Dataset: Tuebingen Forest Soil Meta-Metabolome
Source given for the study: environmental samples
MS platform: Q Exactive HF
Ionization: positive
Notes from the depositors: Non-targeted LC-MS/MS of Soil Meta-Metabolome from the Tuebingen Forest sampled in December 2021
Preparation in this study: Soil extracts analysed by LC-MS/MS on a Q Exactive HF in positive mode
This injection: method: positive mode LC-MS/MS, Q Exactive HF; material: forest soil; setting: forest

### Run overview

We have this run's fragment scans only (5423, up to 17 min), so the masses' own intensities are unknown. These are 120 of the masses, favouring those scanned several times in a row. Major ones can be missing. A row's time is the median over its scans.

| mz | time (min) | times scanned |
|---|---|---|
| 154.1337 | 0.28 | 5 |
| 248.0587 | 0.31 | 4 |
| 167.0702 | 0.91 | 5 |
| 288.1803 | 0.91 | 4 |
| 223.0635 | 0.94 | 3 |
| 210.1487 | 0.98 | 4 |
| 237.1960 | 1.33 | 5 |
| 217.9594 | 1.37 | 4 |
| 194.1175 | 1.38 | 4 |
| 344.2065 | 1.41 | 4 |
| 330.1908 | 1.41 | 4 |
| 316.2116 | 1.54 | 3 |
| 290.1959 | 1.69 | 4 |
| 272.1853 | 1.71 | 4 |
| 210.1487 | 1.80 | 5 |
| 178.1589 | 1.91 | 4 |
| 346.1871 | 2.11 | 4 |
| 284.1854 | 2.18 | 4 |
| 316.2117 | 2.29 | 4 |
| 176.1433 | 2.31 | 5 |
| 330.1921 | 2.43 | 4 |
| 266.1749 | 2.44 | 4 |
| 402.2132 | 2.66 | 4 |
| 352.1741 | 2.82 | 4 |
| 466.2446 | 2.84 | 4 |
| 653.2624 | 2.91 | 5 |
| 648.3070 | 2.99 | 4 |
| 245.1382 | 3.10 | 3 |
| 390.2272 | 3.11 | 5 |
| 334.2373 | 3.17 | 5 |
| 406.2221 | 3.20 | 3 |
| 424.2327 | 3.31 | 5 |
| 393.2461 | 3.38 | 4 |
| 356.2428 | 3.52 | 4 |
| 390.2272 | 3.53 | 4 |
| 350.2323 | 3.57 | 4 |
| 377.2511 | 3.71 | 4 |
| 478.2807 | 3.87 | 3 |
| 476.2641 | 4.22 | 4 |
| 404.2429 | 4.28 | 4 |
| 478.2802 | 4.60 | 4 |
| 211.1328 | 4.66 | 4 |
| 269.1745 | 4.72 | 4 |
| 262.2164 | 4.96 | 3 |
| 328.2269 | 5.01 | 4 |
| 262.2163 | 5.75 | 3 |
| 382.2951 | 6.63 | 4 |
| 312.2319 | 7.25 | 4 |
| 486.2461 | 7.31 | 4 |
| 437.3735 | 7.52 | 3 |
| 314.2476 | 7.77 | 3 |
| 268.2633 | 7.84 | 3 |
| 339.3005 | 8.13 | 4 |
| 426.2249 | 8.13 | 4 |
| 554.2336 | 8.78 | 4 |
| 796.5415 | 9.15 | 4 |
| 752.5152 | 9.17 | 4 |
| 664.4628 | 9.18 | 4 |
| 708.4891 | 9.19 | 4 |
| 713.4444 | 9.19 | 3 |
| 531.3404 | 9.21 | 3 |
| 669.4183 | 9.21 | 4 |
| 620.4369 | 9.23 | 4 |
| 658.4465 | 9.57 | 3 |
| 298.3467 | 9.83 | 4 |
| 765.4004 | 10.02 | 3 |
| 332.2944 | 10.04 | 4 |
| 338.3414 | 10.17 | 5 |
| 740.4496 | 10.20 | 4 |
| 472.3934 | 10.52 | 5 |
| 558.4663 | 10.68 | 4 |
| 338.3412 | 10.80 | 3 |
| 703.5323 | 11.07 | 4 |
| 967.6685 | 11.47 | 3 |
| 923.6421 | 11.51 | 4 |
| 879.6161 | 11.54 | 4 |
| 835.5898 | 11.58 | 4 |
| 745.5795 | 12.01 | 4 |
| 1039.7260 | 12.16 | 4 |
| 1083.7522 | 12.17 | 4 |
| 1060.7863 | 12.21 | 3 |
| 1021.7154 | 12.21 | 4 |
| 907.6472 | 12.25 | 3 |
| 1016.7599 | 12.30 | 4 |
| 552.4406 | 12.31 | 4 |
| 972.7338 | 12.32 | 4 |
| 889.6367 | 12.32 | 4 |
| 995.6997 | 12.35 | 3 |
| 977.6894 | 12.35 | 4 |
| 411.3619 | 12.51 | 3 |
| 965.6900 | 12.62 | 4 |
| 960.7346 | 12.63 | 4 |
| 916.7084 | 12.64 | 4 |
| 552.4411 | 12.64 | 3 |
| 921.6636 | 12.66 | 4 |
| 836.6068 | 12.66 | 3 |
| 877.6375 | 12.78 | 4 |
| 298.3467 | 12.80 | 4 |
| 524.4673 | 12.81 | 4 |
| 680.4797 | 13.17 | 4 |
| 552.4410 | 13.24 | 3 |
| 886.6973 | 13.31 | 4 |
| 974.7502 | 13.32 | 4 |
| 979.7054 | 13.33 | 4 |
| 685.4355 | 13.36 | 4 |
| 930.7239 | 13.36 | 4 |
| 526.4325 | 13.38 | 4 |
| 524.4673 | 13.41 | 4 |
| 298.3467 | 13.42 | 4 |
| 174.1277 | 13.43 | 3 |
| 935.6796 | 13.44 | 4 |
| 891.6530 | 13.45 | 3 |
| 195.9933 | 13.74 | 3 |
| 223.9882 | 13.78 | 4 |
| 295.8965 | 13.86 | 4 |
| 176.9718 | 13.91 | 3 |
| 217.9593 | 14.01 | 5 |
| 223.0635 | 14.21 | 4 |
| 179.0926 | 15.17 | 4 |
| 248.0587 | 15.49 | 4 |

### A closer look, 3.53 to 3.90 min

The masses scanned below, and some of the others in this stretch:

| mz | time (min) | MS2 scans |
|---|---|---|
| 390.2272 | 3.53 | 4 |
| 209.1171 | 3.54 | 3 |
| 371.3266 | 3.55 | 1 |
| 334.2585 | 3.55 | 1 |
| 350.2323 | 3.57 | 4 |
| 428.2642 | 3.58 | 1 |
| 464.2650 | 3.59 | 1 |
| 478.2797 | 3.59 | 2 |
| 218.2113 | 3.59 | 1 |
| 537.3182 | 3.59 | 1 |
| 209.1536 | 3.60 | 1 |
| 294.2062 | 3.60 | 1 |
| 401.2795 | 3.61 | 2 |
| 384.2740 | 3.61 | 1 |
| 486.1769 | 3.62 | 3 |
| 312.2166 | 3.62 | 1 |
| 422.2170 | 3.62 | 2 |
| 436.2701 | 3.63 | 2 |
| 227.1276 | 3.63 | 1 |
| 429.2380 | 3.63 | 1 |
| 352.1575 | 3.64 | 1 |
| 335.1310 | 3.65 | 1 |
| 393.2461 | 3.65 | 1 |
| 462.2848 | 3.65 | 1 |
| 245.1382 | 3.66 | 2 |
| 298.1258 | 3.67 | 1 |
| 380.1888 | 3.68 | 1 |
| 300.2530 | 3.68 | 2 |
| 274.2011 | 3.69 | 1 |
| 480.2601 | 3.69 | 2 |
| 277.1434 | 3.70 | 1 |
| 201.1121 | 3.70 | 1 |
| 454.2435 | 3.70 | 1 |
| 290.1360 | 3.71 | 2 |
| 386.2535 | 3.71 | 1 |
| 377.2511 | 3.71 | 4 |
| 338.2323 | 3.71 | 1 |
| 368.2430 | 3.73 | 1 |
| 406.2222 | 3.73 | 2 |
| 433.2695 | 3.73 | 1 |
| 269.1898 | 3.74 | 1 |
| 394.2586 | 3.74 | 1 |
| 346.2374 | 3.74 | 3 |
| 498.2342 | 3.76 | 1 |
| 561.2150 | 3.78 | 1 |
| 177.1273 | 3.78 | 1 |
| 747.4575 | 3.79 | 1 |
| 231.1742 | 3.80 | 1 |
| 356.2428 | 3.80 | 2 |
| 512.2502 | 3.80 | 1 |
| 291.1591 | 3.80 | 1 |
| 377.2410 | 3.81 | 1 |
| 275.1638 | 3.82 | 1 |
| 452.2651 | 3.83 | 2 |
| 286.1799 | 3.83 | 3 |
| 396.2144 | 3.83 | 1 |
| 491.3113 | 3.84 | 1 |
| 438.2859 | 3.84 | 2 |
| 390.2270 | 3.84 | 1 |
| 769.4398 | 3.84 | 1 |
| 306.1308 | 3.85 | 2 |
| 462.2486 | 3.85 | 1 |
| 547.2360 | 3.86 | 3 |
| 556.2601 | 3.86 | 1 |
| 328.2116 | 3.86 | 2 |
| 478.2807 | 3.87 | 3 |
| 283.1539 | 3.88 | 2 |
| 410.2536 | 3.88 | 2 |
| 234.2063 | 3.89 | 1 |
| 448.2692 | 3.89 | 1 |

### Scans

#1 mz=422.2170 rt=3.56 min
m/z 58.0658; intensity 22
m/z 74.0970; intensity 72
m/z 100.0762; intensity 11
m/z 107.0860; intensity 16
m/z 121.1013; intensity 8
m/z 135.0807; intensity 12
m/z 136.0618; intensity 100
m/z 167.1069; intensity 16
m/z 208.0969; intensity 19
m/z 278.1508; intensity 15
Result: Ion formula probably C22H32NO7+. Estimated probability 0.65.
Peaks: 58.0658 = C3H8N+; 74.0970 = C4H12N+; 100.0762 = C5H10NO+; 107.0860 = C8H11+; 135.0807 = C9H11O+; 167.1069 = C10H15O2+; 208.0969 = C11H14NO3+; 278.1508 = C16H22O4+•

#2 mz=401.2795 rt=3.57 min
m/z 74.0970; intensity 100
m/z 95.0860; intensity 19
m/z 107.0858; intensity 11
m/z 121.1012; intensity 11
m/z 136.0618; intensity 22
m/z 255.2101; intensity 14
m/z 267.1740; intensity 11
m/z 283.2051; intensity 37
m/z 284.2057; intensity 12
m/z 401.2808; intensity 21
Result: Ion formula C24H37N2O3+; adduct and structure open. Another ion of the same compound would help confirm this. Estimated probability 0.93.
Peaks: 74.0970 = C4H12N+; 95.0860 = C7H11+; 107.0858 = C8H11+; 255.2101 = C19H27+; 267.1740 = C19H23O+; 283.2051 = C20H27O+; 401.2808 = precursor

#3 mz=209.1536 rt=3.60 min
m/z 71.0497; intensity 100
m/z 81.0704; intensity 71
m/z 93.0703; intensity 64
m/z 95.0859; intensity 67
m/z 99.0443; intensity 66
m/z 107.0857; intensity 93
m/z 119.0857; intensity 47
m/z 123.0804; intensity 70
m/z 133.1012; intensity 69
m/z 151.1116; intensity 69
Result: Ion formula C13H21O2+; adduct and structure open. Estimated probability 1.00.
Peaks: 71.0497 = C4H7O+; 81.0704 = C6H9+; 93.0703 = C7H9+; 95.0859 = C7H11+; 99.0443 = C5H7O2+; 107.0857 = C8H11+; 119.0857 = C9H11+ (C4H10O2 lost); 123.0804 = C8H11O+ (C5H10O lost); 151.1116 = C10H15O+ (C3H6O lost)

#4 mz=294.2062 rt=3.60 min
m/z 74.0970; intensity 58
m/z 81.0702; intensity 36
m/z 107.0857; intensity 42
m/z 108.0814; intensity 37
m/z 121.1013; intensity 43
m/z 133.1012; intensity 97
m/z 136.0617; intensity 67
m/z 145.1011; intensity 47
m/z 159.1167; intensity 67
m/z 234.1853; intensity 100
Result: Ion formula C17H28NO3+; adduct and structure open. Estimated probability 0.91.
Peaks: 81.0702 = C6H9+; 107.0857 = C8H11+; 234.1853 = C15H24NO+ (C2H4O2 lost)

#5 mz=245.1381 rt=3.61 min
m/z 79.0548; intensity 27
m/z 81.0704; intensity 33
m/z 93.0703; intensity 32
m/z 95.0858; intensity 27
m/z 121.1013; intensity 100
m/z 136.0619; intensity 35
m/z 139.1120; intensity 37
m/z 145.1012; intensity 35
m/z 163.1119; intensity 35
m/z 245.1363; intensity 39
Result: Likely formula C12H20O5 ([M+H]+, ion C12H21O5+). Estimated probability 0.89.
Peaks: 79.0548 = C6H7+; 81.0704 = C6H9+; 93.0703 = C7H9+; 95.0858 = C7H11+; 139.1120 = C9H15O+; 163.1119 = C11H15O+; 245.1363 = precursor
Possible structures for C12H20O5 [M+H]+ (probability): Pandangolide 1a, CC1CCCCCC(O)C(=O)C(O)CC(=O)O1 (0.09); 6-[5-(carboxymethyl)oxolan-2-yl]hexanoic acid, O=C(O)CCCCCC1CCC(CC(=O)O)O1 (0.05); O=C(O)CCCCCCCC1OC(=O)CC1O (0.03); something else (0.83)

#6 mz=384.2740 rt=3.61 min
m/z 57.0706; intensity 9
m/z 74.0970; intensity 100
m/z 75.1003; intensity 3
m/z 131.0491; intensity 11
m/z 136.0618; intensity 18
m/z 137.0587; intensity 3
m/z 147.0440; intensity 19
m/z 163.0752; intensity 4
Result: Ion formula probably C21H38NO5+. Estimated probability 0.84.
Peaks: 57.0706 = C4H9+; 131.0491 = C9H7O+; 147.0440 = C9H7O2+

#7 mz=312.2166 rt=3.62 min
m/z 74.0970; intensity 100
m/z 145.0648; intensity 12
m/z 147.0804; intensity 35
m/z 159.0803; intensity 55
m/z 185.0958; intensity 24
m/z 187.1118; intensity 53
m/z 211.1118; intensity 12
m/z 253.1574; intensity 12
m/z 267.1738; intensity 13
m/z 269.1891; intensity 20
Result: Ion formula probably C17H30NO4+. Estimated probability 0.77.
Peaks: 145.0648 = C10H9O+; 147.0804 = C10H11O+; 159.0803 = C11H11O+

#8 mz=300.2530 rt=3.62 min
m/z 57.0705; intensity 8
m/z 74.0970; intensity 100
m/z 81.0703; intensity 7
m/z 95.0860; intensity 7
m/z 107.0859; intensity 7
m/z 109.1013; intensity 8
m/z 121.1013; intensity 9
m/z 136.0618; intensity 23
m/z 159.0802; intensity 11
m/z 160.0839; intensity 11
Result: Likely formula C17H33NO3 ([M+H]+, ion C17H34NO3+). Estimated probability 0.81.
Peaks: 57.0705 = C4H9+; 74.0970 = C4H12N+; 81.0703 = C6H9+; 95.0860 = C7H11+; 107.0859 = C8H11+; 109.1013 = C8H13+

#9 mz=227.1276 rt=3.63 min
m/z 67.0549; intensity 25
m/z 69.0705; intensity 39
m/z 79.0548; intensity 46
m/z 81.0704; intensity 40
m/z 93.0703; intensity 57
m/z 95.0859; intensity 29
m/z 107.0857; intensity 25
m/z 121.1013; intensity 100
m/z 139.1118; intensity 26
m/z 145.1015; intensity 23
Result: Elutes with scan 5, and together they fit one molecule, C12H20O5, as [M+H]+ there and [M+H-H2O]+ here. The ion is then C12H19O4+.
Peaks: 67.0549 = C5H7+; 69.0705 = C5H9+; 79.0548 = C6H7+; 81.0704 = C6H9+; 93.0703 = C7H9+; 95.0859 = C7H11+; 107.0857 = C8H11+; 139.1118 = C9H15O+ (C3H4O3 lost)

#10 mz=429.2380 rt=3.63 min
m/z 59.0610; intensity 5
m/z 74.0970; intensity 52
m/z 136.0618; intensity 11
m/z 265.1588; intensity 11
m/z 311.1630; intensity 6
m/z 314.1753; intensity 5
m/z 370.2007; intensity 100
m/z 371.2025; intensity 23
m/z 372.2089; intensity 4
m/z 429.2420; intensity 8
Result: By mass alone: 74.0970 C4H12N+. Formula candidates: C24H33N2O5+, score 0.46.

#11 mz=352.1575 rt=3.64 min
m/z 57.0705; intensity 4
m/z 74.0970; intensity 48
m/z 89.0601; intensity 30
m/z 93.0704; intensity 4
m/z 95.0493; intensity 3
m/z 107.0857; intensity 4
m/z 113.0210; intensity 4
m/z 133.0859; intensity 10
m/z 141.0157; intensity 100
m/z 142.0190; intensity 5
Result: By mass alone: 89.0601 C4H9O2+, 74.0970 C4H12N+. Possible markers: 89.0601 (polyethylene glycol unit). Formula candidates: C12H27NNaO9+, score 0.20.

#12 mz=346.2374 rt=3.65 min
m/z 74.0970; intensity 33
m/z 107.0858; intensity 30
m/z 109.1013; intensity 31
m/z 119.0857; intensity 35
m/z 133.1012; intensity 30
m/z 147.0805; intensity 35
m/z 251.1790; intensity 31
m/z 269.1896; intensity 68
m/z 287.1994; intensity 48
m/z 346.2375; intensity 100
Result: Ion formula C21H32NO3+; adduct and structure open. Estimated probability 0.99.
Peaks: 74.0970 = C4H12N+; 107.0858 = C8H11+; 109.1013 = C8H13+; 119.0857 = C9H11+; 147.0805 = C10H11O+; 251.1790 = C19H23+; 269.1896 = C19H25O+ (C2H7NO2 lost); 346.2375 = precursor

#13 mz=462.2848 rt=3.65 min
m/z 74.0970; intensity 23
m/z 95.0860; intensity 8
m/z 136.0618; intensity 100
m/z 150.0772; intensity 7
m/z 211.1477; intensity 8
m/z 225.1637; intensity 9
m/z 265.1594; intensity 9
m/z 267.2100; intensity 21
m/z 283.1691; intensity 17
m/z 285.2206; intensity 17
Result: Ion formula probably C26H40NO6+. This scan alone may not settle the call.

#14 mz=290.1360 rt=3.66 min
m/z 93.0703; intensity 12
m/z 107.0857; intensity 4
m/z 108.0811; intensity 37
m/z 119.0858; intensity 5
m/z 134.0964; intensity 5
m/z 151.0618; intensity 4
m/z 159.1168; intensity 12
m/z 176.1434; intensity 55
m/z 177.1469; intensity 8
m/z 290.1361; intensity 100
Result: By mass alone: 151.0618 C6H7N4O+, 134.0964 C9H12N+, 119.0858 C9H11+, 108.0811 C7H10N+, 107.0857 C8H11+, 93.0703 C7H9+. Formula candidates: C14H21NNaO4+, score 0.09.

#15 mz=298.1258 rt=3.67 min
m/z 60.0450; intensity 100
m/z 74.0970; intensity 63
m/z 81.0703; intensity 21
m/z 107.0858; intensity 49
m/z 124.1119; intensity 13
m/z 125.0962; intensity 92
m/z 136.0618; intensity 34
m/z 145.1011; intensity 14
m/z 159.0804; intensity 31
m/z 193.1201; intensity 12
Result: By mass alone: 159.0804 C11H11O+, 125.0962 C8H13O+, 124.1119 C8H14N+, 107.0858 C8H11+, 81.0703 C6H9+.

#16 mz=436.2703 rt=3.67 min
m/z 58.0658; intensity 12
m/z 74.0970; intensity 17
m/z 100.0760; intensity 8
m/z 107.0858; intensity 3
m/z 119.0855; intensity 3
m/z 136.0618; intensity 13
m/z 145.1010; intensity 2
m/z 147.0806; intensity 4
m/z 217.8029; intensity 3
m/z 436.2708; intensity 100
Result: By mass alone: 119.0855 C9H11+, 107.0858 C8H11+, 100.0760 C5H10NO+.

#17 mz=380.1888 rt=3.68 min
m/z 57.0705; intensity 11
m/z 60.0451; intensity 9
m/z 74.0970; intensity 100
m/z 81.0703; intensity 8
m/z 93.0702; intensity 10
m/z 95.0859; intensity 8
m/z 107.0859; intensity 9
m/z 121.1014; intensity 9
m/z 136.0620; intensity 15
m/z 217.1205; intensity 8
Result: By mass alone: 107.0859 C8H11+, 95.0859 C7H11+, 93.0702 C7H9+, 81.0703 C6H9+.

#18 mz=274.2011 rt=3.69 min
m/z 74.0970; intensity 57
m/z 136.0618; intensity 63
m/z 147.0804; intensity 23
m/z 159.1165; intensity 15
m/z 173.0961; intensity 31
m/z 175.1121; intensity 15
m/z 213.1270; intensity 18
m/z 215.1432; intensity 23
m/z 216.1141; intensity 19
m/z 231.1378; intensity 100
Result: Ion formula probably C14H28NO4+. This scan alone may not settle the call.

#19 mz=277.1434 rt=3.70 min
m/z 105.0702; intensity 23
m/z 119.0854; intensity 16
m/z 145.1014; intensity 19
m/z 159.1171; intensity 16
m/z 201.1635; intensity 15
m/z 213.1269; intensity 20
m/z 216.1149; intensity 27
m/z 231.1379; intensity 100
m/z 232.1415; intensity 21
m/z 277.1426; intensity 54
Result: Likely formula C16H20O4 ([M+H]+, ion C16H21O4+). Estimated probability 0.89.
Peaks: 105.0702 = C8H9+; 119.0854 = C9H11+; 213.1269 = C15H17O+ (CH2O2 + H2O lost); 216.1149 = C14H16O2+•; 231.1379 = C15H19O2+ (CH2O2 lost); 277.1426 = precursor

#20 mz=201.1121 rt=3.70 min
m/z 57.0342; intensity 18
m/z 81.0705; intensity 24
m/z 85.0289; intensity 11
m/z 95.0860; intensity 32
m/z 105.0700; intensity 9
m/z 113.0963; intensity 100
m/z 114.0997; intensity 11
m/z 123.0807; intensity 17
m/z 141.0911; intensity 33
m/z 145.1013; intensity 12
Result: Likely formula C10H16O4 ([M+H]+, ion C10H17O4+). Estimated probability 0.84.
Peaks: 57.0342 = C3H5O+; 81.0705 = C6H9+; 85.0289 = C4H5O2+; 95.0860 = C7H11+; 105.0700 = C8H9+; 113.0963 = C7H13O+ (C3H4O3 lost); 123.0807 = C8H11O+ (C2H6O3 lost); 141.0911 = C8H13O2+ (C2H4O2 lost)

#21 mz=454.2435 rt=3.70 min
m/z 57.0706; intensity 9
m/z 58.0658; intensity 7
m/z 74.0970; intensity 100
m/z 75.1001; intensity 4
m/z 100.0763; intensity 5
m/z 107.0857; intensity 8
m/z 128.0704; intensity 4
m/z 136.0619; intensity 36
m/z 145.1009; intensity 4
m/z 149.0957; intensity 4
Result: By mass alone: 107.0857 C8H11+.

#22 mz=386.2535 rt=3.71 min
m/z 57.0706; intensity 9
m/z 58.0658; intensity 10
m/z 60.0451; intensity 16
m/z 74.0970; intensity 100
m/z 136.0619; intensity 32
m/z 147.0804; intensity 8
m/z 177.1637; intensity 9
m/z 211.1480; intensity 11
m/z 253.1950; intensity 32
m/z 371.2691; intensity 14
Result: Ion formula probably C20H36NO6+. Estimated probability 0.79.
Peaks: 57.0706 = C4H9+; 58.0658 = C3H8N+; 60.0451 = C2H6NO+; 74.0970 = C4H12N+; 147.0804 = C10H11O+; 177.1637 = C13H21+; 211.1480 = C16H19+; 253.1950 = C19H25+

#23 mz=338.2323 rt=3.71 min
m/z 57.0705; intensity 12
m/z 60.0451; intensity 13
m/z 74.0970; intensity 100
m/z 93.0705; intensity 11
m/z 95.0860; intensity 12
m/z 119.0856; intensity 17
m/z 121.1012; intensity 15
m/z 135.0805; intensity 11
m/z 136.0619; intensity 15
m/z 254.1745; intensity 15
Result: Ion formula C19H32NO4+; adduct and structure open. Estimated probability 1.00.
Peaks: 57.0705 = C4H9+; 60.0451 = C2H6NO+; 74.0970 = C4H12N+; 93.0705 = C7H9+; 95.0860 = C7H11+; 119.0856 = C9H11+; 135.0805 = C9H11O+; 254.1745 = C14H24NO3+ (C5H8O lost)

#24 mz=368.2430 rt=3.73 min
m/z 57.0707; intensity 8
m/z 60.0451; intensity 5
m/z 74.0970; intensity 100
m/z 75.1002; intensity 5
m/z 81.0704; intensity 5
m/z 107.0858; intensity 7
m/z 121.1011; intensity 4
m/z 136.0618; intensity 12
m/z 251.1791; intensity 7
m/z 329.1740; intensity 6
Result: Ion formula C20H34NO5+; adduct and structure open. Estimated probability 0.98.
Peaks: 57.0707 = C4H9+; 81.0704 = C6H9+; 107.0858 = C8H11+; 251.1791 = C19H23+

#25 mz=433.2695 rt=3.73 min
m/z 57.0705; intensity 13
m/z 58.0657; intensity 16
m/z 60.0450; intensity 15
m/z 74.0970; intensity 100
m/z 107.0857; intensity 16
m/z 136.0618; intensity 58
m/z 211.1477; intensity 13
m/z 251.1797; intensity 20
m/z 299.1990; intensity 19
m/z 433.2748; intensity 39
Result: Ion formula C24H37N2O5+; adduct and structure open. Another ion of the same compound would help confirm this. Estimated probability 0.98.
Peaks: 57.0705 = C4H9+; 58.0657 = C3H8N+; 60.0450 = C2H6NO+; 74.0970 = C4H12N+; 107.0857 = C8H11+; 211.1477 = C16H19+; 251.1797 = C19H23+; 433.2748 = precursor

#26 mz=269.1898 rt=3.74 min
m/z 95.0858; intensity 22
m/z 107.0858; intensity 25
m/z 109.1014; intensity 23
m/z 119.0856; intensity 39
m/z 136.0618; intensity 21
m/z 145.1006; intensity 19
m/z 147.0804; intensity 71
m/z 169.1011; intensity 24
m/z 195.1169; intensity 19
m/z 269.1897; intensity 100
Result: Ion formula C19H25O+; adduct and structure open. Estimated probability 1.00.
Peaks: 95.0858 = C7H11+; 107.0858 = C8H11+; 109.1014 = C8H13+; 119.0856 = C9H11+; 147.0804 = C10H11O+; 169.1011 = C13H13+; 195.1169 = C15H15+ (C4H10O lost); 269.1897 = precursor

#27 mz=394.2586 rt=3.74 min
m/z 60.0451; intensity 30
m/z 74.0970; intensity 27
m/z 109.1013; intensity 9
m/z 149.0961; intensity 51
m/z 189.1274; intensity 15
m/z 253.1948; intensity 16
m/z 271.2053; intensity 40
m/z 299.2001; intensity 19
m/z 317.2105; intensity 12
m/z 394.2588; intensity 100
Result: Ion formula C22H36NO5+; adduct and structure open. Estimated probability 1.00. Class: Prenol lipids.
Peaks: 60.0451 = C2H6NO+; 74.0970 = C4H12N+; 109.1013 = C8H13+; 149.0961 = C10H13O+; 189.1274 = C13H17O+; 253.1948 = C19H25+; 271.2053 = C19H27O+; 299.2001 = C20H27O2+; 317.2105 = C20H29O3+ (C2H7NO2 lost); 394.2588 = precursor

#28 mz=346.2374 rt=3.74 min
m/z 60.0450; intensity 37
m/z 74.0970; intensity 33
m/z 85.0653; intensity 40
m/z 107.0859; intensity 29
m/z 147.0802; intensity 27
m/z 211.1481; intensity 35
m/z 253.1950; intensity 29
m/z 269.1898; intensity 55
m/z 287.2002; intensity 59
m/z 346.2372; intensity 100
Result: Ion formula C21H32NO3+; adduct and structure open. Estimated probability 0.99.
Peaks: 60.0450 = C2H6NO+; 74.0970 = C4H12N+; 85.0653 = C5H9O+; 107.0859 = C8H11+; 147.0802 = C10H11O+; 211.1481 = C16H19+; 253.1950 = C19H25+ (C2H7NO3 lost); 269.1898 = C19H25O+ (C2H7NO2 lost); 287.2002 = C19H27O2+ (C2H5NO lost); 346.2372 = precursor

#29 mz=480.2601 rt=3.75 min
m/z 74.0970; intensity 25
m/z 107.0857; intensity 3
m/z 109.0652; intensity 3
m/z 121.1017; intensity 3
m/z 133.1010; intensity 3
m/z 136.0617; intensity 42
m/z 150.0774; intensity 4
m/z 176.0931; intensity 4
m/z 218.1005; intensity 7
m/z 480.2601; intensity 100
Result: By mass alone: 150.0774 C6H8N5+, 109.0652 C7H9O+, 107.0857 C8H11+, 74.0970 C4H12N+. Formula candidates: C26H34N5O4+, score 0.17.

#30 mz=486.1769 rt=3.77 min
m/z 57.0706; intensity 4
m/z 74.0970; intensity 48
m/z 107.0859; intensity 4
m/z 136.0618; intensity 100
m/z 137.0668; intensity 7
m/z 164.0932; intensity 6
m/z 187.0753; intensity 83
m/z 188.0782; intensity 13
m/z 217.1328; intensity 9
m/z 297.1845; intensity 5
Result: By mass alone: 164.0932 C7H10N5+.

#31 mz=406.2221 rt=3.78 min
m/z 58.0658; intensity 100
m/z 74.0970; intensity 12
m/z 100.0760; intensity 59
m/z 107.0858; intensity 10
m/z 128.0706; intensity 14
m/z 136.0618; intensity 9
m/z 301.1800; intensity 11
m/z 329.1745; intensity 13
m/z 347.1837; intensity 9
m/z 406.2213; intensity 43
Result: Ion formula probably C22H32NO6+. This scan alone may not settle the call. Estimated probability 0.81.
Peaks: 58.0658 = C3H8N+; 74.0970 = C4H12N+; 100.0760 = C5H10NO+; 107.0858 = C8H11+; 128.0706 = C6H10NO2+; 301.1800 = C19H25O3+; 329.1745 = C20H25O4+ (C2H7NO2 lost); 406.2213 = precursor

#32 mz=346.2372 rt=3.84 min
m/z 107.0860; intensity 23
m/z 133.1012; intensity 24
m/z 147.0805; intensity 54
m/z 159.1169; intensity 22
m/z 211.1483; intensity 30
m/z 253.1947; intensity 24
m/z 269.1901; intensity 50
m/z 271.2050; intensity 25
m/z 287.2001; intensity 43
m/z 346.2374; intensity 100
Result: Ion formula C21H32NO3+; adduct and structure open. Estimated probability 0.99.
Peaks: 107.0860 = C8H11+; 147.0805 = C10H11O+; 211.1483 = C16H19+; 253.1947 = C19H25+ (C2H7NO3 lost); 269.1901 = C19H25O+ (C2H7NO2 lost); 271.2050 = C19H27O+ (C2H5NO2 lost); 287.2001 = C19H27O2+ (C2H5NO lost); 346.2374 = precursor

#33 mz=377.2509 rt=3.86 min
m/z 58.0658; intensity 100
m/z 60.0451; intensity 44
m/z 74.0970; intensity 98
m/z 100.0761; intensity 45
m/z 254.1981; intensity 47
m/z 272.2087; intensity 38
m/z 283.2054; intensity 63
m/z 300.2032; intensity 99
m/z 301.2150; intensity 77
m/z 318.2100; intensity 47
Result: Ion formula C22H34NO4+; adduct and structure open. What was isolated is the M+1 isotope of that ion. Estimated probability 0.96.

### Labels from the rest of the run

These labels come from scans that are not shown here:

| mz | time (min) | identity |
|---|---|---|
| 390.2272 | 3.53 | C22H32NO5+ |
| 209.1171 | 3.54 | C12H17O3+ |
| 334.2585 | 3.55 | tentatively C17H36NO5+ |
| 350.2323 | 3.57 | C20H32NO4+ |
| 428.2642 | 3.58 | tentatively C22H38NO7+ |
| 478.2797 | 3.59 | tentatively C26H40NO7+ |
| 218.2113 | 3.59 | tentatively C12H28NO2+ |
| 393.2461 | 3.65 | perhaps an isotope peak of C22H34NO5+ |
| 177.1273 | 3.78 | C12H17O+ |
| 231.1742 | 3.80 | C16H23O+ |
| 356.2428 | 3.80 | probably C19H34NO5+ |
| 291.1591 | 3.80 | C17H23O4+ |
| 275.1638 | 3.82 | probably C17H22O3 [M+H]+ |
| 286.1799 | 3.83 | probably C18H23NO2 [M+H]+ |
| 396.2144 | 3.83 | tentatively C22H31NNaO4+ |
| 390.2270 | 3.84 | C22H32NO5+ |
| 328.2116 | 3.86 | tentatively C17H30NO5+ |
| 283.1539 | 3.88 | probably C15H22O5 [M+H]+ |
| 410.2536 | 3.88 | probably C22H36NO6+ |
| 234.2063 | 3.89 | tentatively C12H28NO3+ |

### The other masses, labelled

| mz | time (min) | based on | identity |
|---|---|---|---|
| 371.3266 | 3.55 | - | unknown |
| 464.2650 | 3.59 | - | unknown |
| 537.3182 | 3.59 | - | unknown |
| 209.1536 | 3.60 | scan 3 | C13H21O2+ |
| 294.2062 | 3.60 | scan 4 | C17H28NO3+ |
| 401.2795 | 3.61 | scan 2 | probably C24H37N2O3+ |
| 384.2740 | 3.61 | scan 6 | tentatively C21H38NO5+ |
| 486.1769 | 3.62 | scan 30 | unknown |
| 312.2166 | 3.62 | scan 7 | tentatively C17H30NO4+ |
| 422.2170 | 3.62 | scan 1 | tentatively C22H32NO7+ |
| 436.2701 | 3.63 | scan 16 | unknown |
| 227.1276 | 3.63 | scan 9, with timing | probably [M+H-H2O]+ of the molecule that gives 245.1382 (C12H20O5) |
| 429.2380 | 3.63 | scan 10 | unknown |
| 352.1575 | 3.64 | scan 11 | unknown |
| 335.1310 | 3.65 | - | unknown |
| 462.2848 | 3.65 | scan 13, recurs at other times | tentatively C26H40NO6+ (perhaps background, or a peak's tail) |
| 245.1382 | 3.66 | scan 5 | probably C12H20O5 [M+H]+ |
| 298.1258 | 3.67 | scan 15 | unknown |
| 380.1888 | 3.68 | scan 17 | unknown |
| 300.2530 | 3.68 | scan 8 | probably C17H33NO3 [M+H]+ |
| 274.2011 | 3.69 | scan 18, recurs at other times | tentatively C14H28NO4+ (perhaps background, or a peak's tail) |
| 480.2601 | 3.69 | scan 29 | unknown |
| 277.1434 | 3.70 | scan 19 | probably C16H20O4 [M+H]+ |
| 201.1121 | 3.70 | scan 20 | probably C10H16O4 [M+H]+ |
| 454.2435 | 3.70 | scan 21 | unknown |
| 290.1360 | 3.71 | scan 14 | unknown |
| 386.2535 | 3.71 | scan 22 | tentatively C20H36NO6+ |
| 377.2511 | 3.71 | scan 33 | perhaps an isotope peak of C22H34NO4+ |
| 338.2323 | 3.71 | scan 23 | C19H32NO4+ |
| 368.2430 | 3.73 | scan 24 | C20H34NO5+ |
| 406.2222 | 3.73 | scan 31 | tentatively C22H32NO6+ |
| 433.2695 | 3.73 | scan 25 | probably C24H37N2O5+ |
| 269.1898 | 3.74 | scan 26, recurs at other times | C19H25O+ (perhaps background, or a peak's tail) |
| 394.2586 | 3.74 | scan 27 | C22H36NO5+ |
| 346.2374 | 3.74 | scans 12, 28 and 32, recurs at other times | C21H32NO3+ (perhaps background, or a peak's tail) |
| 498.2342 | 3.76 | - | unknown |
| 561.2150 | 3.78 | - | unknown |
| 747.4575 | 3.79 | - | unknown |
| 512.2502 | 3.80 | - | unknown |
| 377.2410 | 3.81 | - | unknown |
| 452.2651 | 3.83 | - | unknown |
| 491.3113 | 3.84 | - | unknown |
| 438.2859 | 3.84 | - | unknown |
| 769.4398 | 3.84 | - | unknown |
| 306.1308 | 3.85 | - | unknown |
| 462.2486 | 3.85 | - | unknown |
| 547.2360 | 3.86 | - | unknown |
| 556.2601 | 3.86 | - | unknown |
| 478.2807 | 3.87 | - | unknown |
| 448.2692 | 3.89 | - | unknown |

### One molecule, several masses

- At 3.66 min, 2 masses probably come from one molecule, C12H20O5: 245.1382 [M+H]+ and 227.1276 [M+H-H2O]+.